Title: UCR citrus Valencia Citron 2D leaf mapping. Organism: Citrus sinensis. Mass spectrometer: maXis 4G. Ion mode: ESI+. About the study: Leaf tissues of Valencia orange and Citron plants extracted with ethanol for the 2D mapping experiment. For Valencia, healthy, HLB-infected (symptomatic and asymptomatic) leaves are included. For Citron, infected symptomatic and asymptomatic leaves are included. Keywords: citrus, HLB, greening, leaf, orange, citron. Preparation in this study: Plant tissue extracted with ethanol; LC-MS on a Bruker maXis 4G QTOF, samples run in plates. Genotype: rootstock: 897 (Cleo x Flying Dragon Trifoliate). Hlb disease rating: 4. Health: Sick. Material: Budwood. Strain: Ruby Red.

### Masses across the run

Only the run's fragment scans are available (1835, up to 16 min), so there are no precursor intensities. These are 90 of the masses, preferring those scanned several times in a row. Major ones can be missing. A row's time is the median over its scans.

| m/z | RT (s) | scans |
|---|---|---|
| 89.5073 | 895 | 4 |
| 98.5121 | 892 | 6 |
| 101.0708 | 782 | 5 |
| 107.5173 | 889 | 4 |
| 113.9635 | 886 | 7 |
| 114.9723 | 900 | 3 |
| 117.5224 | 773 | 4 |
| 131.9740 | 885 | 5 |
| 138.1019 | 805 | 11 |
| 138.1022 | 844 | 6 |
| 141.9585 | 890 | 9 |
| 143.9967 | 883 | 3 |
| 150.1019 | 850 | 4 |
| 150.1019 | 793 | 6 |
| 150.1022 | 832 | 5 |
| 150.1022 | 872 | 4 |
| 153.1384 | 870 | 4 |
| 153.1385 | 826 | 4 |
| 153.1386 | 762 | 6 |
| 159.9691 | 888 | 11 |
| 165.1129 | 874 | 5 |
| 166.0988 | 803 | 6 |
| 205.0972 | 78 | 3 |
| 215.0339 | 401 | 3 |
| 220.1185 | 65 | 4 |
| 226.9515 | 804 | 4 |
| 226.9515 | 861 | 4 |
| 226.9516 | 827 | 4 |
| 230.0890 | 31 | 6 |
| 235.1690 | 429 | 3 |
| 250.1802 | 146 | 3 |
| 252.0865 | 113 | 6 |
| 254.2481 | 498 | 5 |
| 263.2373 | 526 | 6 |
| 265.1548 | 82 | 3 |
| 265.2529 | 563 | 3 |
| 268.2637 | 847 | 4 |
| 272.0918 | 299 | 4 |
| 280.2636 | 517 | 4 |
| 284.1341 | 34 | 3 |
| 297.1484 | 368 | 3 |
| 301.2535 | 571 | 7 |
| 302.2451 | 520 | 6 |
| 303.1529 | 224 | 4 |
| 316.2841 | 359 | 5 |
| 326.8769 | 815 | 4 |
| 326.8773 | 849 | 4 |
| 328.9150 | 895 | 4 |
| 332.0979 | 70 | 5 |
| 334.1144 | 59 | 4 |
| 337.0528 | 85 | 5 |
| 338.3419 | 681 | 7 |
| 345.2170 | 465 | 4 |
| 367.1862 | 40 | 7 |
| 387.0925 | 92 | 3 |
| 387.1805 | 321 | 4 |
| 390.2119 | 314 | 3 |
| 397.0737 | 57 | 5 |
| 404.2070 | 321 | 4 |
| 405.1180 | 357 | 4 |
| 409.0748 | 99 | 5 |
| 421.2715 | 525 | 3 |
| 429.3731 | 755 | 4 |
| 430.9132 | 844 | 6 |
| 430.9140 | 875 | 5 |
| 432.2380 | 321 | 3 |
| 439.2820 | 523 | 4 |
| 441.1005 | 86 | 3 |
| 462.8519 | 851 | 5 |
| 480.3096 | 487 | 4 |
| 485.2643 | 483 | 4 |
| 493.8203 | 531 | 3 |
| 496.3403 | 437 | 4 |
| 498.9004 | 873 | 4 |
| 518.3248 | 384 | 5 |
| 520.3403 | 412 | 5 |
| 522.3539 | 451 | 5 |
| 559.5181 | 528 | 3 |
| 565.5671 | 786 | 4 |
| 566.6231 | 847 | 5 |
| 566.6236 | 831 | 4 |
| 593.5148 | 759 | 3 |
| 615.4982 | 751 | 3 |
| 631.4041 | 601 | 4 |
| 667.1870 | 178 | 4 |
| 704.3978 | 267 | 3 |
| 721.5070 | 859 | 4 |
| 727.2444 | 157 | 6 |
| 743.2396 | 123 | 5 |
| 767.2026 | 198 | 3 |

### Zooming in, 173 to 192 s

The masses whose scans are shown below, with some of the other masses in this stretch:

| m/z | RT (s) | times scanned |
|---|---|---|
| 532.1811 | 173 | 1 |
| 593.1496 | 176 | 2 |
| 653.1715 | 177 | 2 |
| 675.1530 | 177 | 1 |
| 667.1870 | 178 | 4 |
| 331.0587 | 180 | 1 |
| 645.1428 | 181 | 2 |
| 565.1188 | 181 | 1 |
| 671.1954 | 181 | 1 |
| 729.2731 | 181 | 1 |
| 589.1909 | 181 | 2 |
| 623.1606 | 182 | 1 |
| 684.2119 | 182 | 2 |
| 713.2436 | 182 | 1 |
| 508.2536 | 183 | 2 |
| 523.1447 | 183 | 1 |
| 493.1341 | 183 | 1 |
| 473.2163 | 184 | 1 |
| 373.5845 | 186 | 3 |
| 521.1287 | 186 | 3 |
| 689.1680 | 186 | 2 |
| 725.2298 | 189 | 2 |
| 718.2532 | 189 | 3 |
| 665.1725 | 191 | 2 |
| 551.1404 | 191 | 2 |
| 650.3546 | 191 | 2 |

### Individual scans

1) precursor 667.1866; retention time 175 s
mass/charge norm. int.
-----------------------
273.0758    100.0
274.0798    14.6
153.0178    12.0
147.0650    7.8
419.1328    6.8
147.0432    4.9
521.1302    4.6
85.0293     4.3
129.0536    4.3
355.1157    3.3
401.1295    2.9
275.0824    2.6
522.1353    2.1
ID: Tentatively 6''-O-Malonylnaringin, CC1OC(OC2C(Oc3cc(O)c4c(c3)OC(c3ccc(O)cc3)CC4=O)OC(COC(=O)CC(=O)O)C(O)C2O)C(O)C(O)C1O or a related isomer (C30H34O17, [M+H]+). (p = 0.53). Class: Flavonoids.
Chance of each structure for C30H34O17 [M+H]+: 0.34 6''-O-Malonylnaringin, CC1OC(OC2C(Oc3cc(O)c4c(c3)OC(c3ccc(O)cc3)CC4=O)OC(COC(=O)CC(=O)O)C(O)C2O)C(O)C(O)C1O; 0.66 none of these
Annotated peaks: 85.0293: C4H5O2+; 129.0536: C6H9O3+; 147.0432: C9H7O2+; 147.0650: C6H11O4+; 153.0178: C7H5O4+; 273.0758: C15H13O5+; 419.1328: C21H23O9+; 521.1302: C24H25O13+

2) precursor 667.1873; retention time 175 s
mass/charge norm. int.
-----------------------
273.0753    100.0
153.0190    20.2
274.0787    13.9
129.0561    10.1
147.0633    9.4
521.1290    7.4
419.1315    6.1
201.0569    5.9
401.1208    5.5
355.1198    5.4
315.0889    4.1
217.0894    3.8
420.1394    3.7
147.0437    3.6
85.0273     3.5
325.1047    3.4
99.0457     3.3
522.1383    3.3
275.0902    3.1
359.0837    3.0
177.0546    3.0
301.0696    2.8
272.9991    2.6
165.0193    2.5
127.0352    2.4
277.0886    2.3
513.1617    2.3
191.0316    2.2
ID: Tentatively 6''-O-Malonylnaringin, CC1OC(OC2C(Oc3cc(O)c4c(c3)OC(c3ccc(O)cc3)CC4=O)OC(COC(=O)CC(=O)O)C(O)C2O)C(O)C(O)C1O or a related isomer (C30H34O17, [M+H]+). (p = 0.52).
Chance of each structure for C30H34O17 [M+H]+: 0.34 6''-O-Malonylnaringin, CC1OC(OC2C(Oc3cc(O)c4c(c3)OC(c3ccc(O)cc3)CC4=O)OC(COC(=O)CC(=O)O)C(O)C2O)C(O)C(O)C1O; 0.66 none of these
Annotated peaks: 153.0190: C7H5O4+; 273.0753: C15H13O5+; 521.1290: C24H25O13+

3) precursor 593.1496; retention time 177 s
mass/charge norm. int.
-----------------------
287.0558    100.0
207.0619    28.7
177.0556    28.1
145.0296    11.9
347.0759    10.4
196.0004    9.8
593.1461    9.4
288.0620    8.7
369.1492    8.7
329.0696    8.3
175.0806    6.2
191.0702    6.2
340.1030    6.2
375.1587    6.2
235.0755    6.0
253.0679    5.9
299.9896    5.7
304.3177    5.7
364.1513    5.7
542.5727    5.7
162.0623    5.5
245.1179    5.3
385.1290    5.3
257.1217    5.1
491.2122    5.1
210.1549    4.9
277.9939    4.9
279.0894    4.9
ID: Ion C27H29O15+, likely [M+H]+ of C27H28O15; structure open. (p = 0.72). Class: Flavonoids.
Annotated peaks: 191.0702: C11H11O3+; 235.0755: C16H11O2+; 245.1179: C15H17O3+; 287.0558: C15H11O6+; 347.0759: C17H15O8+; 369.1492: C25H21O3+; 375.1587: C24H23O4+; 385.1290: C21H21O7+; 593.1461: C27H29O15+ precursor

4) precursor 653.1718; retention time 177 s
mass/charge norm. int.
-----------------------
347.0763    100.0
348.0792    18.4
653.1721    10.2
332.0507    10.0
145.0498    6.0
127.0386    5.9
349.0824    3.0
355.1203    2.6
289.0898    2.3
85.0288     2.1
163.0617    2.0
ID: Ion formula C29H33O17+; adduct and structure open. (p = 1.00).
Annotated peaks: 127.0386: C6H7O3+; 145.0498: C6H9O4+; 347.0763: C17H15O8+; 653.1721: C29H33O17+ precursor

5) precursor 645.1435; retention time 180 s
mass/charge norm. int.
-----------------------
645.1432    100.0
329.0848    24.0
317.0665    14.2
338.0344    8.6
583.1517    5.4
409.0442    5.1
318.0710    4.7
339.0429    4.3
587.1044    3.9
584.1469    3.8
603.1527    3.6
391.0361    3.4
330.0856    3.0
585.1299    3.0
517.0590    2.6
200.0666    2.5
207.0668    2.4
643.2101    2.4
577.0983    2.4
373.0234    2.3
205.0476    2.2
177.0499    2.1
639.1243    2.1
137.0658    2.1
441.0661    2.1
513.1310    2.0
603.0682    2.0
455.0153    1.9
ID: Ion formula C28H30NaO16+; adduct and structure open. (p = 0.96).
Annotated peaks: 205.0476: C9H10NaO4+; 317.0665: C16H13O7+; 329.0848: C12H18NaO9+; 391.0361: C10H15O16+; 441.0661: C18H17O13+; 645.1432: C28H30NaO16+ precursor

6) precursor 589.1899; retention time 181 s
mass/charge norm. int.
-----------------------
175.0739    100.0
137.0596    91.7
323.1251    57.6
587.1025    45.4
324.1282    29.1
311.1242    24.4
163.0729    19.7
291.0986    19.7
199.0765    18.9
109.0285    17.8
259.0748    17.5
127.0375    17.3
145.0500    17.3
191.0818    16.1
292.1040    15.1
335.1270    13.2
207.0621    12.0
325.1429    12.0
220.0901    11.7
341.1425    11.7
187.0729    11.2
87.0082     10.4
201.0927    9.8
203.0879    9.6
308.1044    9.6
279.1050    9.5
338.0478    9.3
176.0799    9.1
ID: Tentative composition C29H33O13+. A better scan would help confirm this.

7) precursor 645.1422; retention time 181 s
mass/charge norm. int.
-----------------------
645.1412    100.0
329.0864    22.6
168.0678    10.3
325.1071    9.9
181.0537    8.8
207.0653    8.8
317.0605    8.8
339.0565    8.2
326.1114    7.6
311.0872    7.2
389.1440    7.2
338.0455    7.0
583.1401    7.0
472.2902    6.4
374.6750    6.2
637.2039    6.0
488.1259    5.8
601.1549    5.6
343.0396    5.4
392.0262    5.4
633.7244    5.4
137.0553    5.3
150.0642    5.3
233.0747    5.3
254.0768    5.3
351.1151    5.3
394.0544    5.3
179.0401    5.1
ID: Ion formula C28H30NaO16+; adduct and structure open.

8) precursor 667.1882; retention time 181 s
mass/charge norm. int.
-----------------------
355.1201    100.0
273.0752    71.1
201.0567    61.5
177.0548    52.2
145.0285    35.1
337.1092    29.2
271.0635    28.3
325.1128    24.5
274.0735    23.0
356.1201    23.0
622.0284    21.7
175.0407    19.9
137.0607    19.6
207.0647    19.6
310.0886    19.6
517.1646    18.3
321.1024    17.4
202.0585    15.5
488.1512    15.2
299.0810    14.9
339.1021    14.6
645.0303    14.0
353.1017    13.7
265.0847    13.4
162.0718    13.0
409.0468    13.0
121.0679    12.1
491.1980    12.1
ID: Ion formula C30H35O17+; adduct and structure open. A better scan would help confirm this.

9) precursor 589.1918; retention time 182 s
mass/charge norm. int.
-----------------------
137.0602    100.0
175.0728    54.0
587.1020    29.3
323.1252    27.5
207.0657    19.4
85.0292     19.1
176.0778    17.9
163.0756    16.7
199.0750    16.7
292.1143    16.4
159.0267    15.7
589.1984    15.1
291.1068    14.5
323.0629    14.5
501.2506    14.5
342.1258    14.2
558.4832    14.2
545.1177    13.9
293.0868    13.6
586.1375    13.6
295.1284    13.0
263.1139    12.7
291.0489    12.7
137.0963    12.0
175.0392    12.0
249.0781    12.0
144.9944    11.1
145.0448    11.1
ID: Tentative composition C29H33O13+.

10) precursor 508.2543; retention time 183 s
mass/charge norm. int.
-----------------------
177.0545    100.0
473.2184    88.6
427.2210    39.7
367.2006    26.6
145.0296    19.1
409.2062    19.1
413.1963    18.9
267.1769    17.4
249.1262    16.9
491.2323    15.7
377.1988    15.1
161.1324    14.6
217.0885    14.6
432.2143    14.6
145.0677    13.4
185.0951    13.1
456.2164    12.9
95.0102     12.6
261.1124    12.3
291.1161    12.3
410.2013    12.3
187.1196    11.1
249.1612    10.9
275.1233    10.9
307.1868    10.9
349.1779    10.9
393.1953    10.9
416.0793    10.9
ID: Tentative composition C26H38NO9+. (p = 0.59).
Annotated peaks: 161.1324: C12H17+; 177.0545: C10H9O3+; 185.0951: C13H13O+; 217.0885: C16H11N+•; 249.1262: C18H17O+; 261.1124: C15H17O4+; 377.1988: C24H27NO3+•; 413.1963: C24H29O6+; 427.2210: C21H33NO8+•; 432.2143: C24H32O7+•; 473.2184: C26H33O8+ (H2O + NH3 lost)

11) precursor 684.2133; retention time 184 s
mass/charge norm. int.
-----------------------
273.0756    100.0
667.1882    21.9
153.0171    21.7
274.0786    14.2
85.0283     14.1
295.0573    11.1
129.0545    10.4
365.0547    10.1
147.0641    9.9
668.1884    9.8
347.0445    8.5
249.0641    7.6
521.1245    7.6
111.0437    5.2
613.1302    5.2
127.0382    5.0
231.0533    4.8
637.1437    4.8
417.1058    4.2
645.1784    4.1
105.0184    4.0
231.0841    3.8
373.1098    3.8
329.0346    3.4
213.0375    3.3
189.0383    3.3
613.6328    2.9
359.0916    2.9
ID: Tentatively 6''-O-Malonylnaringin, CC1OC(OC2C(Oc3cc(O)c4c(c3)OC(c3ccc(O)cc3)CC4=O)OC(COC(=O)CC(=O)O)C(O)C2O)C(O)C(O)C1O or a related isomer (C30H34O17, [M+NH4]+). (p = 0.59). Class: Flavonoids.
Annotated peaks: 85.0283: C4H5O2+; 105.0184: C3H5O4+; 111.0437: C6H7O2+; 127.0382: C6H7O3+; 129.0545: C6H9O3+; 147.0641: C6H11O4+; 153.0171: C7H5O4+; 273.0756: C15H13O5+; 347.0445: C9H15O14+; 365.0547: C9H17O15+; 667.1882: C30H35O17+ (NH3 lost)

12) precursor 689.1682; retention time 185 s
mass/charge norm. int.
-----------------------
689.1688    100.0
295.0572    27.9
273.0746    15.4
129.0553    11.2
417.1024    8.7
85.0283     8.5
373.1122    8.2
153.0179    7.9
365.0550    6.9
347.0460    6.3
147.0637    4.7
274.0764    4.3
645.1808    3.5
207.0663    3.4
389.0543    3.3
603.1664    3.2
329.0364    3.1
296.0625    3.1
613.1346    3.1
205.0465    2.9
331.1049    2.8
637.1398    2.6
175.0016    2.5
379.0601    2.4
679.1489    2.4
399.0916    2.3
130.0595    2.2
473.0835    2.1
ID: Elutes with scan 11, and the two masses fit one molecule, C30H34O17, as [M+NH4]+ there and [M+Na]+ here. So this ion is probably C30H34NaO17+.
Chance of each structure for C30H34O17 [M+Na]+: 0.44 6''-O-Malonylnaringin, CC1OC(OC2C(Oc3cc(O)c4c(c3)OC(c3ccc(O)cc3)CC4=O)OC(COC(=O)CC(=O)O)C(O)C2O)C(O)C(O)C1O; 0.56 none of these
Annotated peaks: 85.0283: C4H5O2+; 129.0553: C6H9O3+; 153.0179: C7H5O4+; 205.0465: C9H10NaO4+; 273.0746: C15H13O5+; 295.0572: C15H12NaO5+; 365.0550: C9H17O15+; 373.1122: C16H21O10+; 399.0916: C17H19O11+; 417.1024: C17H21O12+; 603.1664: C27H32NaO14+ (C3H2O3 lost); 613.1346: C24H30NaO17+ (C6H4 lost); 637.1398: C28H29O17+ (C2H5Na lost); 645.1808: C29H34NaO15+ (CO2 lost); 689.1688: C30H34NaO17+ precursor

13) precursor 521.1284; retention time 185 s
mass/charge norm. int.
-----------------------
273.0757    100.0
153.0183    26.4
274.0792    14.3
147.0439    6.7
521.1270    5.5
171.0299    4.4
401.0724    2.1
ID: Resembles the [M+H]+ spectrum of Luteolin 7-O-(6''-malonylglucoside) (O=C(O)CC(=O)OCC1OC(Oc2cc(O)c3c(=O)cc(-c4ccc(O)c(O)c4)oc3c2)C(O)C(O)C1O, m/z 535.1082); the precursor differs by +H2 -O. Formula C24H24O13, [M+H]+. Suggests a carbonyl reduced to CH2. The scaffold is a hypothesis.
Annotated peaks: 273.0757: C15H13O5+; 521.1270: C24H25O13+ precursor

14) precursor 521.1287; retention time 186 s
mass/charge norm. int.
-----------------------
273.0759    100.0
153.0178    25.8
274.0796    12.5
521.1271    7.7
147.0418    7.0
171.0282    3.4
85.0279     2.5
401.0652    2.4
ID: Ion formula C24H25O13+; adduct and structure open. (p = 1.00). Class: Flavonoids.
Annotated peaks: 153.0178: C7H5O4+; 273.0759: C15H13O5+; 521.1271: C24H25O13+ precursor

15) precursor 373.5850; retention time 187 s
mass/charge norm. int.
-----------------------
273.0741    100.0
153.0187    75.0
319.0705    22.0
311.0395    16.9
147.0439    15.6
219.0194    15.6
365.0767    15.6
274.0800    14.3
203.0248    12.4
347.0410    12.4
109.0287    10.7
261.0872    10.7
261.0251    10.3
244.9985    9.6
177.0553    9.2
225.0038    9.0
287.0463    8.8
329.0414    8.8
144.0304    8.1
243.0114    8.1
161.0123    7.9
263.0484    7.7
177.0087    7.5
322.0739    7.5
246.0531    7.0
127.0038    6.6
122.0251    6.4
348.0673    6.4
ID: Small ions: 109.0287 C6H5O2+. No formula scored well. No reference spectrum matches.

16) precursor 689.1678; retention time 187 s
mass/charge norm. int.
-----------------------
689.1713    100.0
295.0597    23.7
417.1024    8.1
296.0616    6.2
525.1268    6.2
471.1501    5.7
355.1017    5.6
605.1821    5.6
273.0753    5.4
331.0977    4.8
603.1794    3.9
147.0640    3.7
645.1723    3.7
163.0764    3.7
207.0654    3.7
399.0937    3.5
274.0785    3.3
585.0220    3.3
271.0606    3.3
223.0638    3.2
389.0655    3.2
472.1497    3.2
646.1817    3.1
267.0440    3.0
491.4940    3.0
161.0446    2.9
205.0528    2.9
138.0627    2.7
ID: Elutes with scan 11, and together they fit one molecule, C30H34O17, as [M+NH4]+ there and [M+Na]+ here. The ion is then C30H34NaO17+.
Annotated peaks: 161.0446: C6H9O5+; 207.0654: C11H11O4+; 271.0606: C15H11O5+; 273.0753: C15H13O5+; 295.0597: C17H11O5+; 355.1017: C16H19O9+; 417.1024: C17H21O12+; 471.1501: C21H27O12+; 605.1821: C27H34NaO14+ (C3O3 lost); 689.1713: C30H34NaO17+ precursor

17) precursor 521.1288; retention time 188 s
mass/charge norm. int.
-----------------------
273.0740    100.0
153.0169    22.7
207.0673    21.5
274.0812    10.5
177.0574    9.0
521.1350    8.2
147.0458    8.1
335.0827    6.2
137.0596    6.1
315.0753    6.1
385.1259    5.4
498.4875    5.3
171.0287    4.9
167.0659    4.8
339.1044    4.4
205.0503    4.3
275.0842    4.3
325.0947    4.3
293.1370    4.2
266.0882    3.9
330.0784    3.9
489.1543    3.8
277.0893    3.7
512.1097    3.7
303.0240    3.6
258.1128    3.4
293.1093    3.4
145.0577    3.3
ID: Ion C24H25O13+, likely [M+H]+ of C24H24O13; structure open.

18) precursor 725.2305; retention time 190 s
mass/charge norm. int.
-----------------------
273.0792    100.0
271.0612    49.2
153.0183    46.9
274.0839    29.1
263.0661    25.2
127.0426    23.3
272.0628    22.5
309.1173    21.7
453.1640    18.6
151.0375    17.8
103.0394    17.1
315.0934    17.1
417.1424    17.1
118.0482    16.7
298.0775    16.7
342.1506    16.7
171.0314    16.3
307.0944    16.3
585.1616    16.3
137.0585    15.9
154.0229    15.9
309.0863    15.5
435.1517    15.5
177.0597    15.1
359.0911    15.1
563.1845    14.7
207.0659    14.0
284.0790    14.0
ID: Tentative composition C34H37N4O14+. (p = 0.59).
Annotated peaks: 103.0394: C4H7O3+; 137.0585: C6H7N3O+•; 151.0375: C6H5N3O2+•; 153.0183: C7H5O4+; 263.0661: C12H11N2O5+; 284.0790: C15H12N2O4+•; 307.0944: C17H13N3O3+•; 309.0863: C17H13N2O4+; 309.1173: C12H21O9+; 315.0934: C11H15N4O7+; 342.1506: C11H24N3O9+; 417.1424: C24H21N2O5+; 435.1517: C19H23N4O8+; 453.1640: C24H25N2O7+; 585.1616: C29H29O13+

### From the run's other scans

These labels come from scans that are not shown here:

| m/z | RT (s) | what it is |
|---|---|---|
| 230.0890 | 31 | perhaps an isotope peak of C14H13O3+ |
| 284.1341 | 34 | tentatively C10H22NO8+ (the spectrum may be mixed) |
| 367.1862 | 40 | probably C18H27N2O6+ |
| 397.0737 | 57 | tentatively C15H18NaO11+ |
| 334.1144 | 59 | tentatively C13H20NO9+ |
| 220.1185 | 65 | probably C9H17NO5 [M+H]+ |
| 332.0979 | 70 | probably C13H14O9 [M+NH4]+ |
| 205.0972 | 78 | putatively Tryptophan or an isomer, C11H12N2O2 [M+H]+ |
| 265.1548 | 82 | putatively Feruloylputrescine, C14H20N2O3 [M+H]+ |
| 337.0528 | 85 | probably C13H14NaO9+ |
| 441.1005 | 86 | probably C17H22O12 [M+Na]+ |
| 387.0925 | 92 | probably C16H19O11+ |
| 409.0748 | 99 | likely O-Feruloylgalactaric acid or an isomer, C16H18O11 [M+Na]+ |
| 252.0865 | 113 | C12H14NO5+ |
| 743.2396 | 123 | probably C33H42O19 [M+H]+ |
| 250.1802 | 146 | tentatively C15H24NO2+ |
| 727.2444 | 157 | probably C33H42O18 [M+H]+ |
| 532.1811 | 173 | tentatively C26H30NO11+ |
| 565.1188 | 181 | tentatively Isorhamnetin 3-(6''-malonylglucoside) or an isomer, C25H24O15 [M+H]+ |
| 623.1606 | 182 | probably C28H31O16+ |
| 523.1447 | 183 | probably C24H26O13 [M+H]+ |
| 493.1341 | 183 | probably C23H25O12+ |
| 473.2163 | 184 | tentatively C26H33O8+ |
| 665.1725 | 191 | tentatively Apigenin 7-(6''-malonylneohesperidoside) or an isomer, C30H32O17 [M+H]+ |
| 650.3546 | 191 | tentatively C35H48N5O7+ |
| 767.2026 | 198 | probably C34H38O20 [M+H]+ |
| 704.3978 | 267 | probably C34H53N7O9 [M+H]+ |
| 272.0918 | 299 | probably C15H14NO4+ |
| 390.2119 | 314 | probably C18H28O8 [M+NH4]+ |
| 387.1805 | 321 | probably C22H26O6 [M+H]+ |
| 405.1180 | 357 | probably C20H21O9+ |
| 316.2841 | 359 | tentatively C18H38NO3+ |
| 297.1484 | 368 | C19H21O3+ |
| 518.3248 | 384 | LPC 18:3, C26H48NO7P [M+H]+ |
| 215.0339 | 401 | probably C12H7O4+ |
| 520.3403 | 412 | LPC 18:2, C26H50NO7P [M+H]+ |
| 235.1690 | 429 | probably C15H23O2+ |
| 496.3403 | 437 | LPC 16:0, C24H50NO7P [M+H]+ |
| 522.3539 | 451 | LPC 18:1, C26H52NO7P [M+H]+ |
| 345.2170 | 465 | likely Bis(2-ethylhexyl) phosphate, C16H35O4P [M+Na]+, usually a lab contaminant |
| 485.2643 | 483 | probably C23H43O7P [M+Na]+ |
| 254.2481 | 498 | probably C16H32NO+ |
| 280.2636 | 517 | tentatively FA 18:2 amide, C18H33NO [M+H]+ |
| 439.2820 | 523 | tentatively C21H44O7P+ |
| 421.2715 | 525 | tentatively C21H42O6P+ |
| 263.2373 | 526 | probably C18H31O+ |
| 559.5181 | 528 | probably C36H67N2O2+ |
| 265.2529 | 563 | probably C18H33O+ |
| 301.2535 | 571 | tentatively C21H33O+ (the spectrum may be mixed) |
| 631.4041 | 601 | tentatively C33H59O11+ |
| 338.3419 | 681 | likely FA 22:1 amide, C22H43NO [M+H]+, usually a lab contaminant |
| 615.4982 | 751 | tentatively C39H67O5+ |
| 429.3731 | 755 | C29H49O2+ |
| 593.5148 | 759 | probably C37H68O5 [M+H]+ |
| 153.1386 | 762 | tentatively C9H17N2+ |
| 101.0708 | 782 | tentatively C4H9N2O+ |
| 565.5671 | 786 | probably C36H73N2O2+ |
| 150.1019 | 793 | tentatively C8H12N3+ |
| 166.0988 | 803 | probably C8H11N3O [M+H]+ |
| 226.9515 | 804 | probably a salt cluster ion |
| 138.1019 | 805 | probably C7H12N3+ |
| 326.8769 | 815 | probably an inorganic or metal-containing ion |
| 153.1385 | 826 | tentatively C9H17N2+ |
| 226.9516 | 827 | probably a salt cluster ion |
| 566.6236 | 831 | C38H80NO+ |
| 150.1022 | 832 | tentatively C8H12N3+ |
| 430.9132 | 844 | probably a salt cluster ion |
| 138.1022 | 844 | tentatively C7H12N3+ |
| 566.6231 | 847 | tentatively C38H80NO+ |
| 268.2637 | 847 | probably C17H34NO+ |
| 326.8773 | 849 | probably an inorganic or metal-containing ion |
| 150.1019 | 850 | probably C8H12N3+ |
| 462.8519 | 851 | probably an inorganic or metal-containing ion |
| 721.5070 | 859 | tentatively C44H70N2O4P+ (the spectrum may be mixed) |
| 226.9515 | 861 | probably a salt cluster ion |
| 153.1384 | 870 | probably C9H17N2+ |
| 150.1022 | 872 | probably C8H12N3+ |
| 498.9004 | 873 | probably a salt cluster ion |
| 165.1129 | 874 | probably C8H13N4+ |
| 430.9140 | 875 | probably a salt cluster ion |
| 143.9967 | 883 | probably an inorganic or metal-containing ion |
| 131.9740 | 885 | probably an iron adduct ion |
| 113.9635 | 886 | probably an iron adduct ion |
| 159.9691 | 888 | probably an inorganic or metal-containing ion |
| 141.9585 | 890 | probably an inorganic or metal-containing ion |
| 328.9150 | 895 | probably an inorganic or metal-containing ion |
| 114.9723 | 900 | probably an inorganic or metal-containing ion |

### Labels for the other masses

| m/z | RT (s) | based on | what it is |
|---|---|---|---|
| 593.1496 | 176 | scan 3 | probably C27H28O15 [M+H]+ |
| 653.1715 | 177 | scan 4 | C29H33O17+ |
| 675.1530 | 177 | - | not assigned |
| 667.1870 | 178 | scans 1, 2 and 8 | tentatively 6''-O-Malonylnaringin or an isomer, C30H34O17 [M+H]+ |
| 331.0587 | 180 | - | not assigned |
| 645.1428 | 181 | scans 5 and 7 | C28H30NaO16+ |
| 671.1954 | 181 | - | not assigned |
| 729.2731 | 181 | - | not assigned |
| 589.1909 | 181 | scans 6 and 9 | tentatively C29H33O13+ |
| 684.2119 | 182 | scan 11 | tentatively 6''-O-Malonylnaringin or an isomer, C30H34O17 [M+NH4]+ |
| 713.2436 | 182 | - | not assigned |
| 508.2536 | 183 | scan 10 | tentatively C26H38NO9+ |
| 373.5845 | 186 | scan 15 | not assigned |
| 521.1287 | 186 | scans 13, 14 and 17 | probably C24H24O13 [M+H]+ |
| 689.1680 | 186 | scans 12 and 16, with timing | probably [M+Na]+ of the molecule that gives 684.2119 (tentatively 6''-O-Malonylnaringin or an isomer) |
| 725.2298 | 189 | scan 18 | tentatively C34H37N4O14+ |
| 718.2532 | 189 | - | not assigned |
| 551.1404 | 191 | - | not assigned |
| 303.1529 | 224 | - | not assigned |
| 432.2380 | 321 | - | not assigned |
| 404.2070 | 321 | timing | probably [M+NH4]+ of the molecule that gives 387.1805 (C22H26O6) |
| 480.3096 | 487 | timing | probably [M+NH4]+ of the molecule that gives 485.2643 (C23H43O7P) |
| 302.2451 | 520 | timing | probably [M+Na]+ of the molecule that gives 280.2636 (tentatively FA 18:2 amide) |
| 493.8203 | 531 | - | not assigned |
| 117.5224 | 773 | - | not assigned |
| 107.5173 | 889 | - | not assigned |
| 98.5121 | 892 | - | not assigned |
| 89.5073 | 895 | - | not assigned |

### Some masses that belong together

- At 182 s, 2 masses probably come from one molecule, tentatively 6''-O-Malonylnaringin or an isomer (C30H34O17): 684.2119 [M+NH4]+ and 689.1680 [M+Na]+.
- At 321 s, 2 masses probably come from one molecule, C22H26O6: 387.1805 [M+H]+ and 404.2070 [M+NH4]+.
- At 483 s, 2 masses probably come from one molecule, C23H43O7P: 485.2643 [M+Na]+ and 480.3096 [M+NH4]+.
- At 517 s, 2 masses probably come from one molecule, tentatively FA 18:2 amide (C18H33NO): 280.2636 [M+H]+ and 302.2451 [M+Na]+.